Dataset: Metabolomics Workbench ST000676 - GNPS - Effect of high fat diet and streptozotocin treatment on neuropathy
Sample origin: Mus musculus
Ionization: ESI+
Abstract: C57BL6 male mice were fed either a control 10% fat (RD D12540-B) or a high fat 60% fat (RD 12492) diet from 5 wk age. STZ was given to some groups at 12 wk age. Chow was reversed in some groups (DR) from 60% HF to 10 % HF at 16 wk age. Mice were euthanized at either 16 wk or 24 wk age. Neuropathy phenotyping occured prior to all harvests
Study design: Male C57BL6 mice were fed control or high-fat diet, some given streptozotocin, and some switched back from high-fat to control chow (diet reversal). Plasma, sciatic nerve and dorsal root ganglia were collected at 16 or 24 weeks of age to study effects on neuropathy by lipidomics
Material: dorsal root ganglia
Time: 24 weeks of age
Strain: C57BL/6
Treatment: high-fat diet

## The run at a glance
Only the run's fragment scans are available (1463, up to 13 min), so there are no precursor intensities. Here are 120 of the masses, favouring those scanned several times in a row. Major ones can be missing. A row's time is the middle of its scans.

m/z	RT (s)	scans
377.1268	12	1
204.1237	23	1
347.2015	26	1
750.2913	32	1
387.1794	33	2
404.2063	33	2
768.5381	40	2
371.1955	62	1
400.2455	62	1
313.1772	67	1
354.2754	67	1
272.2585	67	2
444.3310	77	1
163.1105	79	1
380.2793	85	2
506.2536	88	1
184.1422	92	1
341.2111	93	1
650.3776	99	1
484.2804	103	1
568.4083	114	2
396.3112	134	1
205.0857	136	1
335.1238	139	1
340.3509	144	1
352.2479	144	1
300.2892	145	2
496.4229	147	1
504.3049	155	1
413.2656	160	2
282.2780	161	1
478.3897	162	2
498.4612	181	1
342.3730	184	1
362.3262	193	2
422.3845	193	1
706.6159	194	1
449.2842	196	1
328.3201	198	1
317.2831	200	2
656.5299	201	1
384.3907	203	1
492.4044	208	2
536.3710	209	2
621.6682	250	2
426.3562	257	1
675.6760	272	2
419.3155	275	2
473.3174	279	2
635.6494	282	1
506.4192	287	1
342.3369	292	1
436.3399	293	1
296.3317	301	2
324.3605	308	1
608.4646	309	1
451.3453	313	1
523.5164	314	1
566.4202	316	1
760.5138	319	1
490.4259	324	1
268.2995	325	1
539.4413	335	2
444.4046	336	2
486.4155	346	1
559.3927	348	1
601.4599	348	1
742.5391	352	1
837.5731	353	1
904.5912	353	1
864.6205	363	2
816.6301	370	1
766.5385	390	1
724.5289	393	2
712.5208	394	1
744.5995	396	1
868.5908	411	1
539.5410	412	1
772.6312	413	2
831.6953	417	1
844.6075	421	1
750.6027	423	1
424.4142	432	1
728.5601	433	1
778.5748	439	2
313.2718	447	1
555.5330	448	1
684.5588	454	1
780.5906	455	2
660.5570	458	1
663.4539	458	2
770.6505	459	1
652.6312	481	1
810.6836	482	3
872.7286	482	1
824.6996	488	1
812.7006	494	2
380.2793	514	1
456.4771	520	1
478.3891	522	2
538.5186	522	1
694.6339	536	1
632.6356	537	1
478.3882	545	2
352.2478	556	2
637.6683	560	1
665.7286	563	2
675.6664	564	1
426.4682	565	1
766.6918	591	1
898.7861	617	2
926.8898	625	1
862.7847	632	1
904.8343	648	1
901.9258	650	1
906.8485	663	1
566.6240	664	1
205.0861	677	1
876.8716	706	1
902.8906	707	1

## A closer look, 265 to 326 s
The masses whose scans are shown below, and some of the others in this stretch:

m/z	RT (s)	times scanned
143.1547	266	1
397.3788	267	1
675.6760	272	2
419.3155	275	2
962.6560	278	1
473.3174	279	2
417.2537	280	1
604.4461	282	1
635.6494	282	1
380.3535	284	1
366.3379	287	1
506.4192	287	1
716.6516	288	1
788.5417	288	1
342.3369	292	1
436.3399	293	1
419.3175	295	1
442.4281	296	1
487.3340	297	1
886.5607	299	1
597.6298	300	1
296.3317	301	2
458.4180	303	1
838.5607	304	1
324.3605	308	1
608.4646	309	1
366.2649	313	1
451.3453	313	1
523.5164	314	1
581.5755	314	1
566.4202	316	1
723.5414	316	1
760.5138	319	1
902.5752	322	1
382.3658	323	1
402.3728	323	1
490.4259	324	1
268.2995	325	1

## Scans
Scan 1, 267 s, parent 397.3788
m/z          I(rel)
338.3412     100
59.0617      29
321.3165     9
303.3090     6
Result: Tentative composition C24H49N2O2+. This ion alone may not settle the call. Confidence 0.62.
Peak assignments: m/z 338.3412 C22H44NO+ (C2H5NO lost) | m/z 321.3165 C22H41O+ (C2H8N2O lost)

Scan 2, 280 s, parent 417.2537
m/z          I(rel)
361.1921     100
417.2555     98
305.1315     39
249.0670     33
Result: C25H38O3P+; most likely C25H37O3P as [M+H]+. No structure assigned. Confidence 0.90. Likely class: Benzene and substituted derivatives.
Possible structures for C25H37O3P [M+H]+ (probability): CC(C)(C)c1ccc(OP(C)(=O)Oc2ccc(C(C)(C)C)cc2C(C)(C)C)cc1 (in silico), p=0.08 | Cc1ccc(OP(O)Oc2ccc(C(C)(C)C)cc2C(C)(C)C)c(C(C)(C)C)c1, p=0.05 | Cc1cc(C(C)(C)C)ccc1OP(O)Oc1ccc(C(C)(C)C)cc1C(C)(C)C, p=0.04 | none of these, p=0.83
Peak assignments: m/z 417.2555 precursor | m/z 361.1921 C21H30O3P+ (C4H8 lost) | m/z 305.1315 C17H22O3P+ (C8H16 lost) | m/z 249.0670 C13H14O3P+ (C12H24 lost)

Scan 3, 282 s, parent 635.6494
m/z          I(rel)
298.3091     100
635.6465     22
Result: Ranked ion formulas (unconfirmed): C41H83N2O2+, score 0.10. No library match.

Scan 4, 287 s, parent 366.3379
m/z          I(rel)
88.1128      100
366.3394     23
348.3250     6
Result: Composition C23H44NO2+; not identified further. Confidence 0.99.
Possible structures for C23H43NO2 [M+H]+ (probability): N-pentyl-11-[(2S,3R)-3-pentyloxiran-2-yl]undec-9-enamide, CCCCCNC(=O)CCCCCCCC=CCC1OC1CCCCC, p=0.25 | none of these, p=0.75
Peak assignments: m/z 366.3394 precursor | m/z 348.3250 C23H42NO+ (H2O lost) | m/z 88.1128 C5H14N+

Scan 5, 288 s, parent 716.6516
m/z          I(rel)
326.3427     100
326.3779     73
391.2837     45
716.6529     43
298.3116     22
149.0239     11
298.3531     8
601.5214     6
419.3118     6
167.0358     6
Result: Ranked ion formulas (unconfirmed): C46H86NO4+, score 0.21. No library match.

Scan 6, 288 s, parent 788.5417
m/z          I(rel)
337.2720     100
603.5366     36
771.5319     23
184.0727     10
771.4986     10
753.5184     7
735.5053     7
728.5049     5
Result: [M+H]+ of PS 36:2, C42H78NO10P (rule-based lipid annotation). Only the total of carbons and double bonds is known.
Peak assignments: m/z 603.5366 C39H71O4+ (C3H8NO6P lost) | m/z 337.2720 C21H37O3+

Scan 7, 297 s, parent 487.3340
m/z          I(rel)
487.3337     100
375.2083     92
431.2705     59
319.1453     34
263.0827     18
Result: C30H48O3P+; most likely C30H47O3P as [M+H]+. No structure assigned. Confidence 0.98. Likely class: Benzene and substituted derivatives.
Possible structures for C30H47O3P [M+H]+ (probability): CCP(=O)(Oc1ccc(C(C)(C)C)cc1C(C)(C)C)Oc1ccc(C(C)(C)C)cc1C(C)(C)C (in silico), p=0.08 | bis(2,4-ditert-butyl-6-methylphenyl) hydrogen phosphite, Cc1cc(C(C)(C)C)cc(C(C)(C)C)c1OP(O)Oc1c(C)cc(C(C)(C)C)cc1C(C)(C)C, p=0.06 | bis(2,4-ditert-butylphenyl) ethyl phosphite, CCOP(Oc1ccc(C(C)(C)C)cc1C(C)(C)C)Oc1ccc(C(C)(C)C)cc1C(C)(C)C, p=0.04 | bis(2,6-ditert-butyl-4-methylphenyl) hydrogen phosphite, Cc1cc(C(C)(C)C)c(OP(O)Oc2c(C(C)(C)C)cc(C)cc2C(C)(C)C)c(C(C)(C)C)c1, p=0.04 | none of these, p=0.78
Peak assignments: m/z 487.3337 precursor | m/z 431.2705 C26H40O3P+ (C4H8 lost) | m/z 375.2083 C22H32O3P+ (C8H16 lost) | m/z 319.1453 C18H24O3P+ (C12H24 lost) | m/z 263.0827 C14H16O3P+

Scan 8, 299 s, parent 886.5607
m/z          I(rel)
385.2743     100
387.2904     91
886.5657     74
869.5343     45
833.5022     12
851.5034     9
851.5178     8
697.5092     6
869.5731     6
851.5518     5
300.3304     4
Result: C50H81NO10P+; most likely C50H77O10P as [M+NH4]+. No structure assigned. Confidence 0.96. Likely class: Glycerophospholipids.
Peak assignments: m/z 886.5657 precursor | m/z 869.5343 C50H78O10P+ (NH3 lost) | m/z 851.5178 C50H76O9P+ (H2O + NH3 lost) | m/z 387.2904 C25H39O3+ | m/z 385.2743 C25H37O3+

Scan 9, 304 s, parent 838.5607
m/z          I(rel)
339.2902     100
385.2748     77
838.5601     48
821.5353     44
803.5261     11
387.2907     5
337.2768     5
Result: Tentative composition C46H81NO10P+.
Peak assignments: m/z 838.5601 precursor | m/z 821.5353 C46H78O10P+ (NH3 lost) | m/z 803.5261 C46H76O9P+ (H2O + NH3 lost) | m/z 387.2907 C25H39O3+ | m/z 385.2748 C25H37O3+ | m/z 339.2902 C21H39O3+

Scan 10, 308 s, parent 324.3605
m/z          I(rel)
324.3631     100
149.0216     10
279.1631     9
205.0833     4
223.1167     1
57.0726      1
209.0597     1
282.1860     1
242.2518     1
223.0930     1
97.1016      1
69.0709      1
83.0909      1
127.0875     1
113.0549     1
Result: Small ions: 97.1016 C7H13+, 69.0709 C5H9+. Formula: undetermined. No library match.

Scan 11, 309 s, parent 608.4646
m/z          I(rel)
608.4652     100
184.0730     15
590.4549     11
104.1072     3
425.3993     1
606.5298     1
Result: Lipid: LPC 24:0 (C32H66NO7P, [M+H]+).
Peak assignments: m/z 608.4652 precursor | m/z 590.4549 C32H65NO6P+ (H2O lost) | m/z 425.3993 C27H53O3+ (C5H14NO4P lost) | m/z 184.0730 C5H15NO4P+ | m/z 104.1072 C5H14NO+

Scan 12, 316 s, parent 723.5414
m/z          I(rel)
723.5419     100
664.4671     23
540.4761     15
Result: C39H77N2NaO6P+; most likely C39H77N2O6P as [M+Na]+. No structure assigned. Confidence 0.97. Likely class: Sphingolipids.
Peak assignments: m/z 723.5419 precursor | m/z 664.4671 C36H68NNaO6P+ (C3H9N lost)

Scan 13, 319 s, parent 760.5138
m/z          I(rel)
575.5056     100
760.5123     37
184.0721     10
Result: phosphatidylserine; PS 34:2; C40H74NO10P; [M+H]+.
Peak assignments: m/z 760.5123 precursor | m/z 575.5056 C37H67O4+ (C3H8NO6P lost)

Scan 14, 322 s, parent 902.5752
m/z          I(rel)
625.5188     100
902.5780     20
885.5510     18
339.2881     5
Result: C47H85NO13P+; most likely C47H81O13P as [M+NH4]+. No structure assigned. Confidence 1.00. Likely class: Glycerophospholipids.
Peak assignments: m/z 902.5780 precursor | m/z 885.5510 C47H82O13P+ (NH3 lost) | m/z 339.2881 C21H39O3+

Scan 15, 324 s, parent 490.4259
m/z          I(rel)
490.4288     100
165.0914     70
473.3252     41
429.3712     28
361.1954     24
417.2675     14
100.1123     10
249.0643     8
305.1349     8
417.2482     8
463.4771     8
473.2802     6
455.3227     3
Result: Composition C31H56NO3+; not identified further. This scan alone may not settle the call.

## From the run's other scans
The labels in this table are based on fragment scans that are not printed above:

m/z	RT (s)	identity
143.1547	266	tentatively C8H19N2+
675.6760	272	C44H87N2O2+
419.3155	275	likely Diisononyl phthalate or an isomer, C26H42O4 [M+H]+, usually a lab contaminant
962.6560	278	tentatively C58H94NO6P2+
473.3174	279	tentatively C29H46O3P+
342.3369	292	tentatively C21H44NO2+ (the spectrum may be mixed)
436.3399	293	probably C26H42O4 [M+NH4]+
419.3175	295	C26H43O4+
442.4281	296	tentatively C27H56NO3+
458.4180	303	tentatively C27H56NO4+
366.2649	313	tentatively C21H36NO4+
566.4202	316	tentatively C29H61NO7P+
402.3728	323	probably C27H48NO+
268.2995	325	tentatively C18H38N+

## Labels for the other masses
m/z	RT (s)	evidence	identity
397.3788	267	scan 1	tentatively C24H49N2O2+
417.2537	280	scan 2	probably C25H37O3P [M+H]+
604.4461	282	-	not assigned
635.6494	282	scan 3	not assigned
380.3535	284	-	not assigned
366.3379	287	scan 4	C23H44NO2+
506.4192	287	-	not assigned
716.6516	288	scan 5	not assigned
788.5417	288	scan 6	PS 36:2, C42H78NO10P [M+H]+
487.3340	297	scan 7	probably C30H47O3P [M+H]+
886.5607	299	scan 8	probably C50H77O10P [M+NH4]+
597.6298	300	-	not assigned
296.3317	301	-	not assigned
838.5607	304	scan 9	tentatively C46H81NO10P+
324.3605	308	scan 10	not assigned
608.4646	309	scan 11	LPC 24:0, C32H66NO7P [M+H]+
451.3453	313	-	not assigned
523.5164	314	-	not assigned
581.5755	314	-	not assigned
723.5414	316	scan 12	probably C39H77N2O6P [M+Na]+
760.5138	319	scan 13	PS 34:2, C40H74NO10P [M+H]+
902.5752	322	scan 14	probably C47H81O13P [M+NH4]+
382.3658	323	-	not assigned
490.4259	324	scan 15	probably C31H56NO3+